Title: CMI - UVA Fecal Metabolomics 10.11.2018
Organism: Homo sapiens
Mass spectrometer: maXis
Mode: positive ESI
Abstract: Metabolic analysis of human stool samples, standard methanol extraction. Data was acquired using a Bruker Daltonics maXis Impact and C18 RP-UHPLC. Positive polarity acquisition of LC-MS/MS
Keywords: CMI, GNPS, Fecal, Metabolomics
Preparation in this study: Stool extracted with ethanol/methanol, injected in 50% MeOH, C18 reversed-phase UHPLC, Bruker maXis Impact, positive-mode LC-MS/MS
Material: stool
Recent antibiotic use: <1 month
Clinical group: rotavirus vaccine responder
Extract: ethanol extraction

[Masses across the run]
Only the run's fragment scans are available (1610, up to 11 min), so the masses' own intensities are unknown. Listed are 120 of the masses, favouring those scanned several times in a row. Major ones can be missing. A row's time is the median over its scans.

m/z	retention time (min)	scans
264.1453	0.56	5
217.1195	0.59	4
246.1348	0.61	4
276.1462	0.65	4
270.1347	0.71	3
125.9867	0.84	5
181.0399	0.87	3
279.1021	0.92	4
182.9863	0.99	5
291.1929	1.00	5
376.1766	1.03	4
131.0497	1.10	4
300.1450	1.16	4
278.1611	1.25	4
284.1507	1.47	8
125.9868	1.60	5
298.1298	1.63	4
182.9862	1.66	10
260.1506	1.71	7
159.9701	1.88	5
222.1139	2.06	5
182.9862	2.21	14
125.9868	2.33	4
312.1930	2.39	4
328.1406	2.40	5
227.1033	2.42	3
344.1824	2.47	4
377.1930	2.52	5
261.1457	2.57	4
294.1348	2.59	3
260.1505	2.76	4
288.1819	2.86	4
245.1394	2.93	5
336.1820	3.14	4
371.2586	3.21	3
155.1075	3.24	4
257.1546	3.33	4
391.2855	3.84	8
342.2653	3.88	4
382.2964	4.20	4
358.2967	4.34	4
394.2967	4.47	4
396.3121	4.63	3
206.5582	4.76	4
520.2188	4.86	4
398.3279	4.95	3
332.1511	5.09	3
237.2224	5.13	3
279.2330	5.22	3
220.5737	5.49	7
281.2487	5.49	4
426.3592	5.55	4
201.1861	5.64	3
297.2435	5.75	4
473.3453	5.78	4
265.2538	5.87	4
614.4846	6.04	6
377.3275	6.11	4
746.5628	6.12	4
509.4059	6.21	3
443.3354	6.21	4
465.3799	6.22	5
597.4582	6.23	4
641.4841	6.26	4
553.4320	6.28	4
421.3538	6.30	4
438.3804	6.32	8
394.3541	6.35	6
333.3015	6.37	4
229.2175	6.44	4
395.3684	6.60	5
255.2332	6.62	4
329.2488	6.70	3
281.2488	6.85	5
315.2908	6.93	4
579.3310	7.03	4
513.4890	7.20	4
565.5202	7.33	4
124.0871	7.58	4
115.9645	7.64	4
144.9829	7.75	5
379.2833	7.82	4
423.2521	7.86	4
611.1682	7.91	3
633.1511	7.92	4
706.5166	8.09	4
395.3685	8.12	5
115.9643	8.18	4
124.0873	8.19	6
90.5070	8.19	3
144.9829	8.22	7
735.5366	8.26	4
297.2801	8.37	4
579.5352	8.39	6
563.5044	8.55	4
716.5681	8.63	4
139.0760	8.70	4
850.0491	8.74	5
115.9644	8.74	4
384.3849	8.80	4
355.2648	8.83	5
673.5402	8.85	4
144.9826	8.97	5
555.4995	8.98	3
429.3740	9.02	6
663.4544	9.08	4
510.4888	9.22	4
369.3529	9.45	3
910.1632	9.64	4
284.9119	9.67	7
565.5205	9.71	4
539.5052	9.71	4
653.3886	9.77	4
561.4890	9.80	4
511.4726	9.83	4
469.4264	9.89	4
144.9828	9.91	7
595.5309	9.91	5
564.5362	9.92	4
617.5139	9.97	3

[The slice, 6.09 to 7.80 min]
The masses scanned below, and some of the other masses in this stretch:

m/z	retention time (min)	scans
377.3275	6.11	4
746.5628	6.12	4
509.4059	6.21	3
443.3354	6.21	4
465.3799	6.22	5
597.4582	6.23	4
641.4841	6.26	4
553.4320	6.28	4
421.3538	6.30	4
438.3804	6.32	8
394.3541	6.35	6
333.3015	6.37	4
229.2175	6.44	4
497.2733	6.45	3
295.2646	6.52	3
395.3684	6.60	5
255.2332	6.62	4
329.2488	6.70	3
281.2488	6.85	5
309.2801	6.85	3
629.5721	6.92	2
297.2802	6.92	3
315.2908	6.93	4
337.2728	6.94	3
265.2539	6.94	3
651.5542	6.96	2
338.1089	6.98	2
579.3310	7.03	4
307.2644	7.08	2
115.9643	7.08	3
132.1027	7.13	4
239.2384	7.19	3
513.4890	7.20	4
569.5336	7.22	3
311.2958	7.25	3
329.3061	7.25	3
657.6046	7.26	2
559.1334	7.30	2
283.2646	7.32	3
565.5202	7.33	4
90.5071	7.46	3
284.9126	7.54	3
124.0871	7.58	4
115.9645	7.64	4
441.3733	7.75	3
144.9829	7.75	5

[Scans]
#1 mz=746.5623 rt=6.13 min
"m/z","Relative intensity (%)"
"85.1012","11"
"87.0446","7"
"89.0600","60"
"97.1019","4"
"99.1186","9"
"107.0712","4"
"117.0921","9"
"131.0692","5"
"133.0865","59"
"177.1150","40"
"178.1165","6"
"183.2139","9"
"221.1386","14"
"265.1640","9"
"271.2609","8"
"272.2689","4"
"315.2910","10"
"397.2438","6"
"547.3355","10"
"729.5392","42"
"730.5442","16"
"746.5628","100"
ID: Ion formula C37H80NO13+; adduct and structure open. (p = 0.96). Likely class: Organooxygen compounds.
Peak assignments: 85.1012 C6H13+ | 87.0446 C4H7O2+ | 89.0600 C4H9O2+ | 97.1019 C7H13+ | 107.0712 C4H11O3+ | 117.0921 C6H13O2+ | 133.0865 C6H13O3+ | 177.1150 C11H15NO+• | 221.1386 C10H21O5+ | 315.2910 C19H39O3+ | 397.2438 C18H37O9+ | 547.3355 C24H51O13+ | 729.5392 C37H77O13+ (NH3 lost) | 746.5628 C37H80NO13+ (precursor)

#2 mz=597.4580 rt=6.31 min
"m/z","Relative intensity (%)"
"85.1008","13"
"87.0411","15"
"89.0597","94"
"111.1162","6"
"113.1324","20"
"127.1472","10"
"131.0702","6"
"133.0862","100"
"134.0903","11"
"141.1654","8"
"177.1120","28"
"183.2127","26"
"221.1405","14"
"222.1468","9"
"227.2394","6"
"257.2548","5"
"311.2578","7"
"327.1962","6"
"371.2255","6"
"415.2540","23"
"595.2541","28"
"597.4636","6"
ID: Ion C31H65O10+, likely [M+H]+ of C31H64O10; structure open. (p = 0.95). Likely class: Organooxygen compounds.
Candidates for C31H64O10 [M+H]+, with the chance of each: CCCCCCCCCCCCCOCCOCCOCCOCCOCCOCCOCCOCCOCCO 0.26 | CC(C)CCCCCCCCCCOCCOCCOCCOCCOCCOCCOCCOCCOCCO 0.04 | CCCCCCCCCCC(C)COCCOCCOCCOCCOCCOCCOCCOCCOCCO 0.03 | something else 0.67
Peak assignments: 85.1008 C6H13+ | 89.0597 C4H9O2+ | 111.1162 C8H15+ | 113.1324 C8H17+ | 131.0702 C6H11O3+ | 133.0862 C6H13O3+ | 177.1120 C8H17O4+ | 311.2578 C19H35O3+ | 415.2540 C18H39O10+ | 597.4636 C31H65O10+ (precursor)

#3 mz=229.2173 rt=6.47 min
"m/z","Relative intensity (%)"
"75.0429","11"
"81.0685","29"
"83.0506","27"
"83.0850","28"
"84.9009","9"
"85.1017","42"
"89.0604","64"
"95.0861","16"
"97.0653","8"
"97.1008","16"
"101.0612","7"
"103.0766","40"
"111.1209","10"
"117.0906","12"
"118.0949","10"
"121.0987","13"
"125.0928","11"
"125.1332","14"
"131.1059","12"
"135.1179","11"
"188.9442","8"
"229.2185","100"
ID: Ion formula C14H29O2+; adduct and structure open. (p = 1.00).
Candidates for C14H28O2 [M+H]+, with the chance of each: Ethyl dodecanoate, CCCCCCCCCCCC(=O)OCC 0.10 | Myristic acid, CCCCCCCCCCCCCC(=O)O 0.10 | Methyl tridecanoate, CCCCCCCCCCCCC(=O)OC 0.09 | something else 0.71
Peak assignments: 83.0850 C6H11+ | 85.1017 C6H13+ | 95.0861 C7H11+ | 97.0653 C6H9O+ | 97.1008 C7H13+ | 103.0766 C5H11O2+ | 117.0906 C6H13O2+ | 125.1332 C9H17+ | 229.2185 C14H29O2+ (precursor)

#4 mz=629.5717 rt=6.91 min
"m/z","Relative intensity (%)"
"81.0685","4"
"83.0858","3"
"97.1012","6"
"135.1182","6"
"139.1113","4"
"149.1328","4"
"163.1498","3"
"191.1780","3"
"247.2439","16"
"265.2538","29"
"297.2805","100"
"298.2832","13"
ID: Ion formula C38H77O6+; adduct and structure open. (p = 0.99).
Peak assignments: 97.1012 C7H13+ | 135.1182 C10H15+ | 247.2439 C18H31+ | 265.2538 C18H33O+ | 297.2805 C19H37O2+

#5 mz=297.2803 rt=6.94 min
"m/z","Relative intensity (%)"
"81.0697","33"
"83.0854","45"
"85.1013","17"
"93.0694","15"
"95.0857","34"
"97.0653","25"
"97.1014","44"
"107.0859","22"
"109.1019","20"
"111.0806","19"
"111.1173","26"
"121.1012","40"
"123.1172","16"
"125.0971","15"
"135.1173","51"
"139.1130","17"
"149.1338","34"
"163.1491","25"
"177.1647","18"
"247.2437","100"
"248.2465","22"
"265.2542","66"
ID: Ion formula C19H37O2+; adduct and structure open. (p = 1.00).
Peak assignments: 81.0697 C6H9+ | 83.0854 C6H11+ | 85.1013 C6H13+ | 93.0694 C7H9+ | 95.0857 C7H11+ | 97.0653 C6H9O+ | 97.1014 C7H13+ | 107.0859 C8H11+ | 109.1019 C8H13+ | 111.0806 C7H11O+ | 111.1173 C8H15+ | 121.1012 C9H13+ | 123.1172 C9H15+ | 125.0971 C8H13O+ | 135.1173 C10H15+ | 139.1130 C9H15O+ | 149.1338 C11H17+ | 163.1491 C12H19+ | 247.2437 C18H31+ | 265.2542 C18H33O+ (CH4O lost)

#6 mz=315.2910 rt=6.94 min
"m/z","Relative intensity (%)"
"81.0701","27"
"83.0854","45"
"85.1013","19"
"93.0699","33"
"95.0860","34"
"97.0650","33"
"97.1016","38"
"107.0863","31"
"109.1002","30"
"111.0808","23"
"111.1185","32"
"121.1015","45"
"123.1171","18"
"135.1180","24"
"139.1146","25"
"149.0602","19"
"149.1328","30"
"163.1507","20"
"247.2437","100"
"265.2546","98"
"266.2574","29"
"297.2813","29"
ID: Ion C19H39O3+, likely [M+H]+ of C19H38O3; structure open. (p = 0.96).
Peak assignments: 81.0701 C6H9+ | 83.0854 C6H11+ | 85.1013 C6H13+ | 93.0699 C7H9+ | 95.0860 C7H11+ | 97.0650 C6H9O+ | 97.1016 C7H13+ | 107.0863 C8H11+ | 111.0808 C7H11O+ | 121.1015 C9H13+ | 123.1171 C9H15+ | 135.1180 C10H15+ | 149.1328 C11H17+ | 247.2437 C18H31+ | 265.2546 C18H33O+ | 297.2813 C19H37O2+ (H2O lost)

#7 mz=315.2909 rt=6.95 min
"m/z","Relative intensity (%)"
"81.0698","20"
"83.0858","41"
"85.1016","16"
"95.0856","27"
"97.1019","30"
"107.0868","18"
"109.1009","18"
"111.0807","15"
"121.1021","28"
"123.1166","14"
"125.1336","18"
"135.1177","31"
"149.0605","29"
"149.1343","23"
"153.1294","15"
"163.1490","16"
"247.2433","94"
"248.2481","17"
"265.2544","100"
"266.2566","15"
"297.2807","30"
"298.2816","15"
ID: Ion C19H39O3+, likely [M+H]+ of C19H38O3; structure open. (p = 0.94).
Peak assignments: 81.0698 C6H9+ | 83.0858 C6H11+ | 85.1016 C6H13+ | 95.0856 C7H11+ | 97.1019 C7H13+ | 107.0868 C8H11+ | 109.1009 C8H13+ | 111.0807 C7H11O+ | 121.1021 C9H13+ | 123.1166 C9H15+ | 125.1336 C9H17+ | 135.1177 C10H15+ | 163.1490 C12H19+ | 247.2433 C18H31+ | 265.2544 C18H33O+ | 297.2807 C19H37O2+ (H2O lost)

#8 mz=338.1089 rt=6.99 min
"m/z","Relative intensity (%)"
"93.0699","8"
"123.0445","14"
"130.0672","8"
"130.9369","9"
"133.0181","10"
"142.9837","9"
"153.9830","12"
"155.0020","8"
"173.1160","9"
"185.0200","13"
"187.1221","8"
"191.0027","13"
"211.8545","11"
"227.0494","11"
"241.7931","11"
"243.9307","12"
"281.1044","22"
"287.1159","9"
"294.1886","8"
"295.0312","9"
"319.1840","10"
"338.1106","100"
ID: Fragments with one fitting formula: 123.0445 C7H7O2+, 93.0699 C7H9+. Formula: undetermined. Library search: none.

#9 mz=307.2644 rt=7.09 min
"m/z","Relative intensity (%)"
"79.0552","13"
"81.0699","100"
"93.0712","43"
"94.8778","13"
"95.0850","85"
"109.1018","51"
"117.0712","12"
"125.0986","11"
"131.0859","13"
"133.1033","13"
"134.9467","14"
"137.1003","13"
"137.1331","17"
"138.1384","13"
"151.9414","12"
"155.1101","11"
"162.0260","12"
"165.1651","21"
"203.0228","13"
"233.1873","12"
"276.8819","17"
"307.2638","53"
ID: Ion formula C20H35O2+; adduct and structure open. (p = 1.00).
Peak assignments: 79.0552 C6H7+ | 81.0699 C6H9+ | 95.0850 C7H11+ | 109.1018 C8H13+ | 117.0712 C9H9+ | 131.0859 C10H11+ | 137.1331 C10H17+ | 165.1651 C12H21+ | 307.2638 C20H35O2+ (precursor)

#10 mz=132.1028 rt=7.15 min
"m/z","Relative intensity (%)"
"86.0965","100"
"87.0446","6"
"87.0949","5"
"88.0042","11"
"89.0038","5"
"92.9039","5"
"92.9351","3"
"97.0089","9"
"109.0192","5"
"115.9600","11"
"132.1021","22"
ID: Ion C6H14NO2+, likely [M+H]+ of C6H13NO2; structure open. (p = 0.97).
Candidates for C6H13NO2 [M+H]+, with the chance of each: Leucine, CC(C)CC(N)C(=O)O 0.13 | Isoleucine, CCC(C)C(N)C(=O)O 0.06 | Norleucine, CCCCC(N)C(=O)O 0.04 | something else 0.77
Peak assignments: 86.0965 C5H12N+ (CH2O2 lost) | 87.0446 C4H7O2+ (C2H7N lost) | 132.1021 C6H14NO2+ (precursor)

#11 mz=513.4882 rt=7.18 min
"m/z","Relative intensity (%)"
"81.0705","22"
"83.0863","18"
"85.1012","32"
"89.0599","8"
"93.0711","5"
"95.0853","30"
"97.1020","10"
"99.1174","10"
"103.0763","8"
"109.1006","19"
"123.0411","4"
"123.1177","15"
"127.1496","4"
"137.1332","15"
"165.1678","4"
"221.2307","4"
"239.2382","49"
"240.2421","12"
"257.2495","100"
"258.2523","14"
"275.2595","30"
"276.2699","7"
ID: Ion formula C32H65O4+; adduct and structure open. (p = 1.00).
Peak assignments: 81.0705 C6H9+ | 83.0863 C6H11+ | 85.1012 C6H13+ | 93.0711 C7H9+ | 95.0853 C7H11+ | 97.1020 C7H13+ | 99.1174 C7H15+ | 103.0763 C5H11O2+ | 123.1177 C9H15+ | 137.1332 C10H17+ | 239.2382 C16H31O+ | 257.2495 C16H33O2+ | 275.2595 C16H35O3+

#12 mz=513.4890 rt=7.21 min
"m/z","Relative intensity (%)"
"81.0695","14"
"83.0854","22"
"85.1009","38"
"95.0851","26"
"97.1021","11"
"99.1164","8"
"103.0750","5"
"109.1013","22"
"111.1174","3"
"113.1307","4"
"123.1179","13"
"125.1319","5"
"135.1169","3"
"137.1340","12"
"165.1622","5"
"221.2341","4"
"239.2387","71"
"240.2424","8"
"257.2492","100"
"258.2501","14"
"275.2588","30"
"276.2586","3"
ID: Ion formula C32H65O4+; adduct and structure open. (p = 1.00).
Peak assignments: 81.0695 C6H9+ | 83.0854 C6H11+ | 85.1009 C6H13+ | 95.0851 C7H11+ | 97.1021 C7H13+ | 99.1164 C7H15+ | 103.0750 C5H11O2+ | 109.1013 C8H13+ | 123.1179 C9H15+ | 239.2387 C16H31O+ | 257.2492 C16H33O2+ | 275.2588 C16H35O3+

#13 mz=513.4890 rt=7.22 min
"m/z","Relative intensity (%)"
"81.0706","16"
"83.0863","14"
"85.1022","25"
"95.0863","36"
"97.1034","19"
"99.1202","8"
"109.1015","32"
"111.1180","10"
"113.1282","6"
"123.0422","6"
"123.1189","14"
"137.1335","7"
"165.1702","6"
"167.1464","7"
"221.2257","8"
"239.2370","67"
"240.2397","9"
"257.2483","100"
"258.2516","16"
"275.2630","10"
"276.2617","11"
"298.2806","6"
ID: Ion formula C32H65O4+; adduct and structure open. (p = 1.00).
Peak assignments: 81.0706 C6H9+ | 83.0863 C6H11+ | 85.1022 C6H13+ | 95.0863 C7H11+ | 109.1015 C8H13+ | 111.1180 C8H15+ | 137.1335 C10H17+ | 239.2370 C16H31O+ | 257.2483 C16H33O2+

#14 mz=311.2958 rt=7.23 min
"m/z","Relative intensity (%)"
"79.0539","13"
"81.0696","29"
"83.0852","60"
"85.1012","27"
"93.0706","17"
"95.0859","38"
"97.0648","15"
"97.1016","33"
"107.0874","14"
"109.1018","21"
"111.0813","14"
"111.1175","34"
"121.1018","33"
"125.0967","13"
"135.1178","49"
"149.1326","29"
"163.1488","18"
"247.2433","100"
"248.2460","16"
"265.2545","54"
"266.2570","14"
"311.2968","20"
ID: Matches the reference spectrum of FA 18:1 ethyl ester: C20H38O2, ion [M+H]+.
Peak assignments: 79.0539 C6H7+ | 81.0696 C6H9+ | 83.0852 C6H11+ | 85.1012 C6H13+ | 93.0706 C7H9+ | 95.0859 C7H11+ | 97.0648 C6H9O+ | 97.1016 C7H13+ | 109.1018 C8H13+ | 111.0813 C7H11O+ | 111.1175 C8H15+ | 121.1018 C9H13+ | 125.0967 C8H13O+ | 135.1178 C10H15+ | 149.1326 C11H17+ | 163.1488 C12H19+ | 247.2433 C18H31+ | 265.2545 C18H33O+ (C2H6O lost) | 311.2968 C20H39O2+ (precursor)

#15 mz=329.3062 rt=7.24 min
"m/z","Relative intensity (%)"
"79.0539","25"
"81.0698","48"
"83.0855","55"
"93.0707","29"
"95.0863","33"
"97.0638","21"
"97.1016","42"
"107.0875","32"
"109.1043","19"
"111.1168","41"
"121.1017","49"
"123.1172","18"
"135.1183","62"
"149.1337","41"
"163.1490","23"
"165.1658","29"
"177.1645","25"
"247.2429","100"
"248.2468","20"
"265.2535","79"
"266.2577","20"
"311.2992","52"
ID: Ion C20H41O3+, likely [M+H]+ of C20H40O3; structure open. (p = 0.98).
Candidates for C20H40O3 [M+H]+, with the chance of each: ethyl 12-hydroxyoctadecanoate, CCCCCCC(O)CCCCCCCCCCC(=O)OCC 0.06 | ethyl 10-hydroxyoctadecanoate, CCCCCCCCC(O)CCCCCCCCC(=O)OCC 0.06 | ethyl 9-hydroxyoctadecanoate, CCCCCCCCCC(O)CCCCCCCC(=O)OCC 0.04 | ethyl 7-hydroxyoctadecanoate, CCCCCCCCCCCC(O)CCCCCC(=O)OCC 0.03 | something else 0.81
Peak assignments: 79.0539 C6H7+ | 81.0698 C6H9+ | 83.0855 C6H11+ | 93.0707 C7H9+ | 95.0863 C7H11+ | 97.1016 C7H13+ | 111.1168 C8H15+ | 121.1017 C9H13+ | 123.1172 C9H15+ | 135.1183 C10H15+ | 149.1337 C11H17+ | 163.1490 C12H19+ | 177.1645 C13H21+ | 247.2429 C18H31+ | 265.2535 C18H33O+

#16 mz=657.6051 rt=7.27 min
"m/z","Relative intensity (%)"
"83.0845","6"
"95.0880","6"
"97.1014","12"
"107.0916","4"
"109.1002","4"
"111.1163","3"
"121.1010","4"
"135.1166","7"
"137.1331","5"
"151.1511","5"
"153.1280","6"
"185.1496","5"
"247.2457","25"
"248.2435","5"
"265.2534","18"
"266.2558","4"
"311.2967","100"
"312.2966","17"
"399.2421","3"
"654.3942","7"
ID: Elutes with scan 15, and together they fit one molecule, C20H40O3, as [M+H]+ there and [2M+H]+ here. The ion is then C40H81O6+.
Peak assignments: 97.1014 C7H13+ | 135.1166 C10H15+ | 137.1331 C10H17+ | 153.1280 C10H17O+ | 265.2534 C18H33O+ | 311.2967 C20H39O2+

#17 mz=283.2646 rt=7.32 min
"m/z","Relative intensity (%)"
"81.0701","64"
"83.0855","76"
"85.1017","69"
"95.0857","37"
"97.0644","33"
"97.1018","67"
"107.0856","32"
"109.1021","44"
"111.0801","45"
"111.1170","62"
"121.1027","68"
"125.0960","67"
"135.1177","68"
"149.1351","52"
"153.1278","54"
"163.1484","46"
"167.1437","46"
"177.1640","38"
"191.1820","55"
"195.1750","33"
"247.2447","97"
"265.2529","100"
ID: Ion formula C18H35O2+; adduct and structure open. Possibly formed in the source. (p = 1.00).
Peak assignments: 81.0701 C6H9+ | 83.0855 C6H11+ | 85.1017 C6H13+ | 95.0857 C7H11+ | 97.0644 C6H9O+ | 97.1018 C7H13+ | 107.0856 C8H11+ | 109.1021 C8H13+ | 111.0801 C7H11O+ | 111.1170 C8H15+ | 125.0960 C8H13O+ | 135.1177 C10H15+ | 153.1278 C10H17O+ | 167.1437 C11H19O+ | 195.1750 C13H23O+ (C5H12O lost) | 265.2529 C18H33O+ (H2O lost)

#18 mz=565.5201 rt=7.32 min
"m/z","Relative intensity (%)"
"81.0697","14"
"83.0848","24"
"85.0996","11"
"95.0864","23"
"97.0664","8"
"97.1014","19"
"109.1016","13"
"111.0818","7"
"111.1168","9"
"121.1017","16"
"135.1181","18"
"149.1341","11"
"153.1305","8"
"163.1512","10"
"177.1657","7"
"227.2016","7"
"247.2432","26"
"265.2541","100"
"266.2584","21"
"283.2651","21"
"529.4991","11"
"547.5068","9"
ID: Ion formula C36H69O4+; adduct and structure open. (p = 1.00). Likely class: Fatty Acyls.
Peak assignments: 81.0697 C6H9+ | 95.0864 C7H11+ | 97.1014 C7H13+ | 109.1016 C8H13+ | 111.0818 C7H11O+ | 111.1168 C8H15+ | 121.1017 C9H13+ | 135.1181 C10H15+ | 227.2016 C14H27O2+ | 247.2432 C18H31+ | 265.2541 C18H33O+ | 283.2651 C18H35O2+ | 529.4991 C36H65O2+ (2 H2O lost)

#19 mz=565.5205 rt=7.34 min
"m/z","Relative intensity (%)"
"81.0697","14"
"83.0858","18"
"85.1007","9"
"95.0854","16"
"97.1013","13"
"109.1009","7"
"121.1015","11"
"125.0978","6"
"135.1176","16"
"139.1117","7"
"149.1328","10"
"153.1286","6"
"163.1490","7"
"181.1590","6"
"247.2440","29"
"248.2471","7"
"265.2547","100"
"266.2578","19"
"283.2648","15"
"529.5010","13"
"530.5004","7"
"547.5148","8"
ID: Ion formula C36H69O4+; adduct and structure open. (p = 1.00).
Peak assignments: 81.0697 C6H9+ | 83.0858 C6H11+ | 85.1007 C6H13+ | 95.0854 C7H11+ | 97.1013 C7H13+ | 109.1009 C8H13+ | 121.1015 C9H13+ | 135.1176 C10H15+ | 139.1117 C9H15O+ | 149.1328 C11H17+ | 153.1286 C10H17O+ | 163.1490 C12H19+ | 181.1590 C12H21O+ | 247.2440 C18H31+ | 265.2547 C18H33O+ | 283.2648 C18H35O2+ | 529.5010 C36H65O2+ (2 H2O lost)

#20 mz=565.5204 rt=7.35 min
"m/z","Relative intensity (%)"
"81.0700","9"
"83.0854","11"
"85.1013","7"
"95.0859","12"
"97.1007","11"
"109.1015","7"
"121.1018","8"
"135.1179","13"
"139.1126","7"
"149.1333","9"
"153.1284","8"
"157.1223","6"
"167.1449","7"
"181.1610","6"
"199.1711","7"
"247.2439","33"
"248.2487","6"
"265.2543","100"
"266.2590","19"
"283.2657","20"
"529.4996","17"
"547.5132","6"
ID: Ion formula C36H69O4+; adduct and structure open. (p = 1.00).
Peak assignments: 81.0700 C6H9+ | 83.0854 C6H11+ | 85.1013 C6H13+ | 95.0859 C7H11+ | 97.1007 C7H13+ | 109.1015 C8H13+ | 121.1018 C9H13+ | 135.1179 C10H15+ | 139.1126 C9H15O+ | 149.1333 C11H17+ | 153.1284 C10H17O+ | 157.1223 C9H17O2+ | 247.2439 C18H31+ | 265.2543 C18H33O+ | 529.4996 C36H65O2+ (2 H2O lost)

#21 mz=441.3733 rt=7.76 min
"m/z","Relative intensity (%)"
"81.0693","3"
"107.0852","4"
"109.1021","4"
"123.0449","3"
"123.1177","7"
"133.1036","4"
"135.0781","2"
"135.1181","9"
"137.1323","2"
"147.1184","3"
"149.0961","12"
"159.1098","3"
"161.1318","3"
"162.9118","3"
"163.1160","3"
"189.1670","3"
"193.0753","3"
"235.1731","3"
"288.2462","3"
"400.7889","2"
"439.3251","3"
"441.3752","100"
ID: Ion formula C30H49O2+; adduct and structure open. (p = 0.92).
Candidates for C30H48O2 [M+H]+, with the chance of each: 11-oxo-alpha-amyrin, CC1CCC2(C)CCC3(C)C(=CC(=O)C4C5(C)CCC(O)C(C)(C)C5CCC43C)C2C1C 0.15 | something else 0.85
Peak assignments: 81.0693 C6H9+ | 107.0852 C8H11+ | 109.1021 C8H13+ | 123.0449 C7H7O2+ | 123.1177 C9H15+ | 135.1181 C10H15+ | 137.1323 C10H17+ | 149.0961 C10H13O+ | 288.2462 C20H32O+• | 441.3752 C30H49O2+ (precursor)

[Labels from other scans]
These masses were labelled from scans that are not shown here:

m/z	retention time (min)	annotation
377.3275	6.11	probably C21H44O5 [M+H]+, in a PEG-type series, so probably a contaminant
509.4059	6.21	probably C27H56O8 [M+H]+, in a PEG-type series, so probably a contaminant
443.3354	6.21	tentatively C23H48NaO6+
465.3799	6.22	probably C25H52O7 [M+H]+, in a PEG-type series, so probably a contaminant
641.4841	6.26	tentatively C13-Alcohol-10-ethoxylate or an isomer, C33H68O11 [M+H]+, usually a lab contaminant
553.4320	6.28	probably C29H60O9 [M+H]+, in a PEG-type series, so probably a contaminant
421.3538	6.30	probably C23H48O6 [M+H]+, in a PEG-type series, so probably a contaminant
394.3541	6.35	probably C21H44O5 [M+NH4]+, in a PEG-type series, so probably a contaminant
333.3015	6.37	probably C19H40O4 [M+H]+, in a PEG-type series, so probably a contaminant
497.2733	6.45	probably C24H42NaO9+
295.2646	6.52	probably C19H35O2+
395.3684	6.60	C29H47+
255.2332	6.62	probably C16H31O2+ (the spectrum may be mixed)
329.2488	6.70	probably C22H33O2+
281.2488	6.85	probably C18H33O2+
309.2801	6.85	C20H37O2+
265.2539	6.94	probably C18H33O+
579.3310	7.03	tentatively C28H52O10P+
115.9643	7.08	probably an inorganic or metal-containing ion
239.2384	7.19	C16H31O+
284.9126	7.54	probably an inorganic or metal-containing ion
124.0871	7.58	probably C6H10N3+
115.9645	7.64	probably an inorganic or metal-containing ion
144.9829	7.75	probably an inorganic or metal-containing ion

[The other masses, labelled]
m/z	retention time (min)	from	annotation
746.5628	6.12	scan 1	C37H80NO13+, in a PEG-type series, so probably a contaminant
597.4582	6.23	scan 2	probably C31H64O10 [M+H]+, in a PEG-type series, so probably a contaminant
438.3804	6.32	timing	probably [M+NH4]+ of the molecule that gives 421.3538 (C23H48O6), in a PEG-type series, so probably a contaminant
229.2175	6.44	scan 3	C14H29O2+
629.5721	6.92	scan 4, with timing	probably [2M+H]+ of the molecule that gives 315.2908 (C19H38O3)
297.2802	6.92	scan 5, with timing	probably [M+H-H2O]+ of the molecule that gives 315.2908 (C19H38O3)
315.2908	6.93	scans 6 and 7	probably C19H38O3 [M+H]+
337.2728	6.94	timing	probably [M+Na]+ of the molecule that gives 315.2908 (C19H38O3)
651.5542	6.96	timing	probably [2M+Na]+ of the molecule that gives 315.2908 (C19H38O3)
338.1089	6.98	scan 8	no label
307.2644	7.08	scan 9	C20H35O2+
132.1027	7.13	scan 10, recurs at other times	probably C6H13NO2 [M+H]+ (perhaps background, or a peak's tail)
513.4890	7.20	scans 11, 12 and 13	C32H65O4+
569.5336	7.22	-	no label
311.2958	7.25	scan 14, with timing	putatively FA 18:1 ethyl ester, C20H38O2 [M+H]+, though it may just be [M+H-H2O]+ of the molecule that gives 329.3061 (C20H40O3)
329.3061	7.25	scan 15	probably C20H40O3 [M+H]+
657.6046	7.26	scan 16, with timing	probably [2M+H]+ of the molecule that gives 329.3061 (C20H40O3)
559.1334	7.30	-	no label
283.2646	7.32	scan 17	C18H35O2+
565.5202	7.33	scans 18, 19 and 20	C36H69O4+
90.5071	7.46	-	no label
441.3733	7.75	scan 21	C30H49O2+

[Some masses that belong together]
- At 6.30 min, 2 masses probably come from one molecule, C23H48O6, in a PEG-type series, so probably a contaminant: 421.3538 [M+H]+ and 438.3804 [M+NH4]+.
- At 6.93 min, 5 masses probably come from one molecule, C19H38O3: 315.2908 [M+H]+, 337.2728 [M+Na]+, 297.2802 [M+H-H2O]+, 629.5721 [2M+H]+ and 651.5542 [2M+Na]+.
- At 7.25 min, 2 masses probably come from one molecule, C20H40O3: 329.3061 [M+H]+ and 657.6046 [2M+H]+.